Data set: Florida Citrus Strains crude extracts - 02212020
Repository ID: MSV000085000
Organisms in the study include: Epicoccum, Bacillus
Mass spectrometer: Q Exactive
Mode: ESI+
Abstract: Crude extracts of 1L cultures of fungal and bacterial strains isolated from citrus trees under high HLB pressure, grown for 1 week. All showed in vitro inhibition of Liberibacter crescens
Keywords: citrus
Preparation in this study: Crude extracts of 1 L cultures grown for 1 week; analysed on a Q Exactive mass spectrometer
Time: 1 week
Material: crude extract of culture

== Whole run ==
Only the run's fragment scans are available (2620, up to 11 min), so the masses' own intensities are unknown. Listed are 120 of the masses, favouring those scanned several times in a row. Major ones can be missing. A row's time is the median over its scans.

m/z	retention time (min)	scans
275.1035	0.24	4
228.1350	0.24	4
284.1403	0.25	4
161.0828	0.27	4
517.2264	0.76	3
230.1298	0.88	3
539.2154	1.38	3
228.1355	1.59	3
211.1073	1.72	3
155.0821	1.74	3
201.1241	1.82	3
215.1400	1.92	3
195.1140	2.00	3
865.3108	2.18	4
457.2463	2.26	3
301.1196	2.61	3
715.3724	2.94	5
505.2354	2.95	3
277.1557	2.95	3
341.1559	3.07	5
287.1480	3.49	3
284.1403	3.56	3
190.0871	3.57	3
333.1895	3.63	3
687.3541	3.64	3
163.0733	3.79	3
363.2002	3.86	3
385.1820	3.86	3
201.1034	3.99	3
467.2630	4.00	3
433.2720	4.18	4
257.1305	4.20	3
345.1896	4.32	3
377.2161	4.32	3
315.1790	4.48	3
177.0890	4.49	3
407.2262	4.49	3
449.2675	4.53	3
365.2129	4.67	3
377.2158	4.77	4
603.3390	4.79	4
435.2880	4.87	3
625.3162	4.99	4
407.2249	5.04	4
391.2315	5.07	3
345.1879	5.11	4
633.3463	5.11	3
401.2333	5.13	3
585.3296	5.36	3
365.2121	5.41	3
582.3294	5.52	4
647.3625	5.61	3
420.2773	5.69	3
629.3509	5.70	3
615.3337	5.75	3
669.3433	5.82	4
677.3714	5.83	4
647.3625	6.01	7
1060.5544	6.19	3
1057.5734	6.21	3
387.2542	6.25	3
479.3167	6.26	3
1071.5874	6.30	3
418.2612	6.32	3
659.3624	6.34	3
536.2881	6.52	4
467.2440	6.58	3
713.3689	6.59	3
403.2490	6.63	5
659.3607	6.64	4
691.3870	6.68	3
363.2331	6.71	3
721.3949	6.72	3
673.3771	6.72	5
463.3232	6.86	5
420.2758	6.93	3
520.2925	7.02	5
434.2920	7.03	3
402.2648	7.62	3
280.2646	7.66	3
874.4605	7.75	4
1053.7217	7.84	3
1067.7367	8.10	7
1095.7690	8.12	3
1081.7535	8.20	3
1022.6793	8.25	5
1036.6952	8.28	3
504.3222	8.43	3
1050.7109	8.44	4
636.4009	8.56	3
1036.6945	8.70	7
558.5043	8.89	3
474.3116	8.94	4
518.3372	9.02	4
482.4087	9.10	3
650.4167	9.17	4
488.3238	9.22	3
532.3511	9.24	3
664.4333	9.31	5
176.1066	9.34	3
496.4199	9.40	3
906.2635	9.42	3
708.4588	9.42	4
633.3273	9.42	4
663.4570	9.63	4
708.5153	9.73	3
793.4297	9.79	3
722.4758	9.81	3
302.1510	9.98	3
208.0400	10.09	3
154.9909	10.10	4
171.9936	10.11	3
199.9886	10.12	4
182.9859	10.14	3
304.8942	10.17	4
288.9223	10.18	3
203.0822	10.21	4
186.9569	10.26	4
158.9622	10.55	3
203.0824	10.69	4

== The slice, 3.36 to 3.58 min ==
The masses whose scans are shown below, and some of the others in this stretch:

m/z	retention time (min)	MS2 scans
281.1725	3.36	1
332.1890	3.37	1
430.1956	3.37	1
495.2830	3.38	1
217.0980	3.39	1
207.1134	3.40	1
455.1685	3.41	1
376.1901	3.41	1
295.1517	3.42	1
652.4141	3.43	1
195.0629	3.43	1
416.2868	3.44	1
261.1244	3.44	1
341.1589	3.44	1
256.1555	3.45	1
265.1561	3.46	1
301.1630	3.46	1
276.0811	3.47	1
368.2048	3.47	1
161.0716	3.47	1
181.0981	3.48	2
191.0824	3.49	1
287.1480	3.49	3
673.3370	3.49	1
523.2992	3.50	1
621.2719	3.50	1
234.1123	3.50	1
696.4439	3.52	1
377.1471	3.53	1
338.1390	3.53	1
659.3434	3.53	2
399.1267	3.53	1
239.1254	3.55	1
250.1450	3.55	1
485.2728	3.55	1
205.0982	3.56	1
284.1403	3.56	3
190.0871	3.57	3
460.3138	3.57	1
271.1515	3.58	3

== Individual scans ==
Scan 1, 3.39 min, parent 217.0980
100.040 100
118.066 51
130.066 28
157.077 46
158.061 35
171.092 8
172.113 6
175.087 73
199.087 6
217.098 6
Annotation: Fragments: 175.087 C10H11N2O+, 118.066 C8H8N+, 100.040 C4H6NO2+. Ion C12H13N2O2+, likely [M+H]+ of C12H12N2O2; structure open. Estimated probability 0.99.
Structure candidates for C12H12N2O2 [M+H]+, most likely first:
- N-Acetyl-beta-oxotryptamine, CC(=O)NCC(=O)c1c[nH]c2ccccc12, p=41%
- N-[(1S)-1-(1H-indol-3-yl)-2-oxoethyl]acetamide, CC(=O)NC(C=O)c1c[nH]c2ccccc12, p=4%
- something else, p=55%

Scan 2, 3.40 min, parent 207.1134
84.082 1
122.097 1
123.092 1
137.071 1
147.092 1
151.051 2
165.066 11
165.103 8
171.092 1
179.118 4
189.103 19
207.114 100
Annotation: Fragment formulas: 189.103 C11H13N2O+, 165.066 C8H9N2O2+. Ion C11H15N2O2+, likely [M+H]+ of C11H14N2O2; structure open. Estimated probability 0.81.

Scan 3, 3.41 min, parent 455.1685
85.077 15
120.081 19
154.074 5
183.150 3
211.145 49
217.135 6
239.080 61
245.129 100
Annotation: Tentative composition C24H24N4NaO4+. Estimated probability 0.58.

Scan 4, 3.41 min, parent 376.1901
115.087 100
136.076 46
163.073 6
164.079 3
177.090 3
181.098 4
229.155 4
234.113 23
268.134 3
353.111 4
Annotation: By mass alone: 136.076 C8H10NO+, 115.087 C5H11N2O+. Possible markers: 136.076 (tyrosine immonium).

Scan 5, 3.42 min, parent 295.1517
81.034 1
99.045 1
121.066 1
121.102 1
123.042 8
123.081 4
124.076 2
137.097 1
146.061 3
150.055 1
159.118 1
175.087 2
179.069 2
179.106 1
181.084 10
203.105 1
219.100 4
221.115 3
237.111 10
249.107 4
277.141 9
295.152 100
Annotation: Candidate ion formulas, none certain: C12H27N2O2S2+ 0.09. Mass differences fit H2O to 277.141. By mass alone: 159.118 C12H15+, 124.076 C7H10NO+, 123.081 C8H11O+, 121.102 C9H13+, 99.045 C5H7O2+.

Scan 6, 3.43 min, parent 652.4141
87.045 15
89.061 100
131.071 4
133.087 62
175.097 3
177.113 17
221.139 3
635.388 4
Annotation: Assigned product ions: 177.113 C8H17O4+, 133.087 C6H13O3+, 89.061 C4H9O2+, 87.045 C4H7O2+. C28H58O15, [M+NH4]+: HO-PEG14-OH or an isomer (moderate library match). C(COCCOCCOCCOCCOCCOCCOCCO)OCCOCCOCCOCCOCCOCCO

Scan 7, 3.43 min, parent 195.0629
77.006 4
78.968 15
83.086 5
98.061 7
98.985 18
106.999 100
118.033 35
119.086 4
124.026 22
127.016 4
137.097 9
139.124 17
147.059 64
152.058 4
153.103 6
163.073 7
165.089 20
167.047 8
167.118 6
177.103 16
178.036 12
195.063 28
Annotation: Fragment formulas: 178.036 C6H12NOS2+, 147.059 C5H11N2OS+, 124.026 C3H10NS2+, 118.033 C4H8NOS+, 106.999 C3H7S2+, 78.968 CH3S2+. Ion C6H15N2OS2+, likely [M+H]+ of C6H14N2OS2; structure open. Estimated probability 0.94.

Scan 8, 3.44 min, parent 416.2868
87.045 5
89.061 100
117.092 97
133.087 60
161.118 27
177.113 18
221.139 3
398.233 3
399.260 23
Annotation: Peaks explained: 161.118 C8H17O3+, 133.087 C6H13O3+, 117.092 C6H13O2+, 89.061 C4H9O2+. Likely 3,6,9,12,15,18,21,24-octaoxahexacosan-1-ol, CCOCCOCCOCCOCCOCCOCCOCCOCCO (C18H38O9, [M+NH4]+). Estimated probability 0.72.
Structure candidates for C18H38O9 [M+NH4]+, most likely first:
- 3,6,9,12,15,18,21,24-octaoxahexacosan-1-ol, CCOCCOCCOCCOCCOCCOCCOCCOCCO, p=72%
- something else, p=28%

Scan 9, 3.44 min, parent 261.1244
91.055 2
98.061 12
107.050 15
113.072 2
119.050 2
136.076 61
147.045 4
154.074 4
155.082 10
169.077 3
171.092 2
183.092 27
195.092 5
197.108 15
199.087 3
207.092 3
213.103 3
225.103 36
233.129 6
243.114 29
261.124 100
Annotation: Fragments: 243.114 C14H15N2O2+, 225.103 C14H13N2O+, 183.092 C12H11N2+, 136.076 C8H10NO+. Composition C14H17N2O3+; not identified further. Estimated probability 1.00.

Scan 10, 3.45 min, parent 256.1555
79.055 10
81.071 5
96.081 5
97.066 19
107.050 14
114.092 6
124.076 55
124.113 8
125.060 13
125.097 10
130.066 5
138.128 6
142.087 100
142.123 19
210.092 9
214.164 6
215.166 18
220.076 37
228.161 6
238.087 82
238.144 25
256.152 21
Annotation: Peaks explained: 142.087 C7H12NO2+, 124.076 C7H10NO+, 97.066 C6H9O+. Ion C13H22NO4+, likely [M+H]+ of C13H21NO4; structure open. Estimated probability 0.84.

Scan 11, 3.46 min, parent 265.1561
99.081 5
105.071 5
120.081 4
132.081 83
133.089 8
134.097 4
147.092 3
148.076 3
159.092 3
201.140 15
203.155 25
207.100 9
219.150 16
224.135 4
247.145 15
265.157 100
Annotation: Peaks explained: 203.155 C13H19N2+, 132.081 C9H10N+. Ion C14H21N2O3+, likely [M+H]+ of C14H20N2O3; structure open. Estimated probability 0.92.

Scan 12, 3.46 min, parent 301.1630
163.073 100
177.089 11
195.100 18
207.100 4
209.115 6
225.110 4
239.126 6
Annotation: Fragments: 239.126 C9H15N6O2+, 195.100 C7H11N6O+, 163.073 C6H7N6+. Ion C11H21N6O4+, likely [M+H]+ of C11H20N6O4; structure open. Estimated probability 0.94.
Structure candidates, most likely first:
- COCNc1nc(N(CO)COC)nc(N(CO)COC)n1 as [M+H-H2O]+, p=18%
- COCNc1nc(NC(C)=O)nc(N(COC)COC)n1 as [M+H]+, p=7%
- COCN(CO)c1nc(NCO)nc(N(COC)COC)n1 as [M+H-H2O]+, p=6%
- COCNc1nc(N(C)COC)nc(N(C=O)COC)n1 as [M+H]+, p=4%
- something else, p=65%

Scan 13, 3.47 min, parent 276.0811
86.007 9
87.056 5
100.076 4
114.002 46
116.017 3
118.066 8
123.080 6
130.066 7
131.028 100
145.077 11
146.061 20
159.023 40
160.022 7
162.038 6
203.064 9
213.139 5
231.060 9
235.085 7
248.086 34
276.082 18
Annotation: Assigned product ions: 159.023 C5H7N2O2S+, 131.028 C4H7N2OS+, 114.002 C4H4NOS+. Ion C13H14N3O2S+, likely [M+H]+ of C13H13N3O2S; structure open. Estimated probability 0.77.

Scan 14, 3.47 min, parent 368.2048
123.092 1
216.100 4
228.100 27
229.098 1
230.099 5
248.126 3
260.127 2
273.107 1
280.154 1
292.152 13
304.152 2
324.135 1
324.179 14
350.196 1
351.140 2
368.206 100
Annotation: Candidate ion formulas, none certain: C14H30N3O8+ 0.60. If right, neutral C14H29N3O8, [M+H]+. Under C14H30N3O8+: fragment formulas: 324.179 C12H26N3O7+, 304.152 C12H22N3O6+, 292.152 C11H22N3O6+, 248.126 C9H18N3O5+, 230.099 C5H16N3O7+.

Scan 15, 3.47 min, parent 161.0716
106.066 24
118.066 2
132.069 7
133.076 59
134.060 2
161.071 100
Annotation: Peaks explained: 133.076 C8H9N2+, 106.066 C7H8N+. Ion C9H9N2O+, likely [M+H]+ of C9H8N2O; structure open. Estimated probability 1.00.
Structure candidates for C9H8N2O [M+H]+, most likely first:
- N-(1H-indol-3-yl)formamide, O=CNc1c[nH]c2ccccc12, p=20%
- 4-(1,3-oxazol-5-yl)aniline, Nc1ccc(-c2cnco2)cc1, p=4%
- something else, p=76%

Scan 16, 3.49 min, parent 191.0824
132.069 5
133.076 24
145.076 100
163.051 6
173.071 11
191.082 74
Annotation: Assigned product ions: 173.071 C10H9N2O+, 163.051 C8H7N2O2+, 145.076 C9H9N2+, 133.076 C8H9N2+. Ion C10H11N2O2+, likely [M+H]+ of C10H10N2O2; structure open. Estimated probability 0.93.
Structure candidates for C10H10N2O2 [M+H]+, most likely first:
- 2-hydroxy-N-(1H-indol-3-yl)acetamide, O=C(CO)Nc1c[nH]c2ccccc12, p=40%
- 2-hydroxy-N-(1H-indol-2-yl)acetamide, O=C(CO)Nc1cc2ccccc2[nH]1, p=9%
- something else, p=51%

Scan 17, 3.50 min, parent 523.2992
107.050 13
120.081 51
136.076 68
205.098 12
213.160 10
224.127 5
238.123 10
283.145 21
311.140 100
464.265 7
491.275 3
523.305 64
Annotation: Candidate ion formulas, none certain: C31H43N2O3S+ 0.09. By mass alone: 136.076 C8H10NO+, 120.081 C8H10N+, 107.050 C7H7O+. Possible markers: 136.076 (tyrosine immonium), 120.081 (phenylalanine immonium).

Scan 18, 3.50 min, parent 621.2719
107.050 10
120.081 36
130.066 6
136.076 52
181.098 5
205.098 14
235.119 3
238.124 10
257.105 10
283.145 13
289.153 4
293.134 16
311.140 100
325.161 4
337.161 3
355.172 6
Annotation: Assigned product ions: 311.140 C18H19N2O3+, 293.134 C23H17+, 283.145 C17H19N2O2+, 205.098 C11H13N2O2+, 136.076 C8H10NO+, 120.081 C8H10N+. Composition C36H37N4O6+; not identified further. Estimated probability 0.99. Class: Carboxylic acids and derivatives.

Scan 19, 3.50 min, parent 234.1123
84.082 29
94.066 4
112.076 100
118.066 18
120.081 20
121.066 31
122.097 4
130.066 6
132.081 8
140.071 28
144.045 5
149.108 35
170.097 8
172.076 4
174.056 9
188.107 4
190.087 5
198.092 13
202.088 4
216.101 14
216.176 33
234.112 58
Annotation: Tentative composition C13H16NO3+. This spectrum alone may not be enough to confirm it. Estimated probability 0.65.
Structure candidates for C13H15NO3 [M+H]+, most likely first:
- 1-[2-(4-hydroxyphenyl)-2-oxoethyl]piperidin-2-one, O=C(CN1CCCCC1=O)c1ccc(O)cc1, p=31%
- 1-[2-(2-hydroxyphenyl)-2-oxoethyl]piperidin-2-one, O=C(CN1CCCCC1=O)c1ccccc1O, p=10%
- something else, p=59%

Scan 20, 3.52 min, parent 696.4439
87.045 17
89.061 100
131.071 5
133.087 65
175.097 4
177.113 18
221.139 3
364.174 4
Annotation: Peaks explained: 177.113 C8H17O4+, 133.087 C6H13O3+, 131.071 C6H11O3+, 89.061 C4H9O2+, 87.045 C4H7O2+. Likely HO-PEG15-OH, OCCOCCOCCOCCOCCOCCOCCOCCOCCOCCOCCOCCOCCOCCOCCO (C30H62O16, [M+NH4]+). Estimated probability 0.89.
Structure candidates for C30H62O16 [M+NH4]+, most likely first:
- HO-PEG15-OH, OCCOCCOCCOCCOCCOCCOCCOCCOCCOCCOCCOCCOCCOCCOCCO, p=89%
- something else, p=11%

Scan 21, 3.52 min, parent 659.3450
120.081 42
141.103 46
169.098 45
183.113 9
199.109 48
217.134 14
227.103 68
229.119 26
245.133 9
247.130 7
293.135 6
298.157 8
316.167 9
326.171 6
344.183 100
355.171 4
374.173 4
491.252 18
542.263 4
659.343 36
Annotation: Peaks explained: 344.183 C15H26N3O6+, 227.103 C10H15N2O4+. Ion C32H47N6O9+, likely [M+H]+ of C32H46N6O9; structure open. Estimated probability 0.98.
Structure candidates for C32H46N6O9 [M+H]+, most likely first:
- CC(N)C(=O)N1CCCC1C(=O)NC(Cc1ccccc1)C(=O)N1CCCC1C(=O)NC(CCC(=O)O)C(=O)NC(C(=O)O)C(C)C (in silico), p=23%
- something else, p=77%

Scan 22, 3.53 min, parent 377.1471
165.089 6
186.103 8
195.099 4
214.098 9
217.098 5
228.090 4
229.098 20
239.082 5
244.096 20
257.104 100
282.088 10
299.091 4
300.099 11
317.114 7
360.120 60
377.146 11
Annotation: Assigned product ions: 360.120 C17H18N3O6+, 300.099 C15H14N3O4+, 257.104 C13H13N4O2+, 229.098 C13H13N2O2+. Likely Riboflavin, Cc1cc2nc3c(=O)[nH]c(=O)nc-3n(CC(O)C(O)C(O)CO)c2cc1C (C17H20N4O6, [M+H]+). Estimated probability 0.83.
Structure candidates for C17H20N4O6 [M+H]+, most likely first:
- Riboflavin, Cc1cc2nc3c(=O)[nH]c(=O)nc-3n(CC(O)C(O)C(O)CO)c2cc1C, p=83%
- something else, p=17%

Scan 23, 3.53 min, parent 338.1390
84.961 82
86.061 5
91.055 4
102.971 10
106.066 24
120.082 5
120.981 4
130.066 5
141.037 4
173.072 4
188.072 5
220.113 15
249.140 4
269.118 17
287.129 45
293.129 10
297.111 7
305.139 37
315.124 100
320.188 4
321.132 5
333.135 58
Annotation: By mass alone: 106.066 C7H8N+, 86.061 C4H8NO+.

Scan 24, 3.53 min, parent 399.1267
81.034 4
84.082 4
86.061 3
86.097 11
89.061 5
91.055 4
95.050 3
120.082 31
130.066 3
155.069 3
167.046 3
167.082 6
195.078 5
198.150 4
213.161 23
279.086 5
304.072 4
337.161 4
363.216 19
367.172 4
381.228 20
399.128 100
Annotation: By mass alone: 167.082 C8H11N2O2+, 120.082 C8H10N+, 91.055 C7H7+, 89.061 C4H9O2+, 86.097 C5H12N+. Possible markers: 120.082 (phenylalanine immonium), 86.097 (leucine or isoleucine immonium).

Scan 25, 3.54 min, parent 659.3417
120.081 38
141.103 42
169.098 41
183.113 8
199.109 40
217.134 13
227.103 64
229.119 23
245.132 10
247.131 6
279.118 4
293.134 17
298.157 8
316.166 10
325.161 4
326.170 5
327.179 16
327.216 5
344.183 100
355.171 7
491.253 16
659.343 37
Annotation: Assigned ions: 344.183 C15H26N3O6+, 227.103 C10H15N2O4+, 169.098 C8H13N2O2+, 141.103 C7H13N2O+. Ion C32H47N6O9+, likely [M+H]+ of C32H46N6O9; structure open. Estimated probability 0.97. Class: Carboxylic acids and derivatives.
Structure candidates for C32H46N6O9 [M+H]+, most likely first:
- CC(N)C(=O)N1CCCC1C(=O)NC(Cc1ccccc1)C(=O)N1CCCC1C(=O)NC(CCC(=O)O)C(=O)NC(C(=O)O)C(C)C (in silico), p=23%
- something else, p=77%

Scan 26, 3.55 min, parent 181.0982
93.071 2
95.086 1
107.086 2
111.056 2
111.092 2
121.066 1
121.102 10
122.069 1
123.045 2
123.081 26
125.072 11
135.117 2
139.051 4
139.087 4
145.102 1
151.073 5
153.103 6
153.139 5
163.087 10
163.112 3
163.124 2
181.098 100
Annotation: Assigned product ions: 163.087 C9H11N2O+, 125.072 C6H9N2O+, 123.081 C8H11O+. Composition C9H13N2O2+; not identified further. Estimated probability 0.93.

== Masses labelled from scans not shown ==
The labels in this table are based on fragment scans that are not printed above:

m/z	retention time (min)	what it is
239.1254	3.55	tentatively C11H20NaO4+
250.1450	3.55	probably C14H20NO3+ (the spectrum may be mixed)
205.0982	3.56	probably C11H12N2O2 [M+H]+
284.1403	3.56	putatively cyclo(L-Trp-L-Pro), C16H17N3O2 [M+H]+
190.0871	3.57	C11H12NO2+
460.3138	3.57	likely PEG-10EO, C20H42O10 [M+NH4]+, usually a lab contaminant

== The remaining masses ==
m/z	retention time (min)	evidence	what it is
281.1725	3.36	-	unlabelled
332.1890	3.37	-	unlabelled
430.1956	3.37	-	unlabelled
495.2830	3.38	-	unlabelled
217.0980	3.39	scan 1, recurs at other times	probably C12H12N2O2 [M+H]+ (perhaps background, or a peak's tail)
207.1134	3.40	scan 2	probably C11H14N2O2 [M+H]+
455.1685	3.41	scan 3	tentatively C24H24N4NaO4+
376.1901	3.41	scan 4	unlabelled
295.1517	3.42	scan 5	unlabelled
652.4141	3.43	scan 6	tentatively HO-PEG14-OH or an isomer, C28H58O15 [M+NH4]+, usually a lab contaminant
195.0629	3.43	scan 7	probably C6H14N2OS2 [M+H]+
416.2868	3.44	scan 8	likely 3,6,9,12,15,18,21,24-octaoxahexacosan-1-ol, C18H38O9 [M+NH4]+, usually a lab contaminant
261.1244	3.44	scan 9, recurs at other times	C14H17N2O3+ (perhaps background, or a peak's tail)
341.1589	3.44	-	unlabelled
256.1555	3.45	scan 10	probably C13H21NO4 [M+H]+
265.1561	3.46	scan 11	probably C14H20N2O3 [M+H]+
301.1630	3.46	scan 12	probably C11H20N6O4 [M+H]+
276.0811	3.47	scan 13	probably C13H13N3O2S [M+H]+
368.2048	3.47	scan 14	unlabelled
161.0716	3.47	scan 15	probably C9H8N2O [M+H]+
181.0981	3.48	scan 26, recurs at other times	C9H13N2O2+ (perhaps background, or a peak's tail)
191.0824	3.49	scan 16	probably C10H10N2O2 [M+H]+
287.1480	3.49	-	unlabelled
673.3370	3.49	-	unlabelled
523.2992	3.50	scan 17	unlabelled
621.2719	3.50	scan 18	C36H37N4O6+
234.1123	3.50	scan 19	tentatively C13H16NO3+
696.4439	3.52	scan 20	likely HO-PEG15-OH, C30H62O16 [M+NH4]+, usually a lab contaminant
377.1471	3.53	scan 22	likely Riboflavin, C17H20N4O6 [M+H]+
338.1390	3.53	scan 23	unlabelled
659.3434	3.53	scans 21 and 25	probably C32H46N6O9 [M+H]+
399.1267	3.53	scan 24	unlabelled
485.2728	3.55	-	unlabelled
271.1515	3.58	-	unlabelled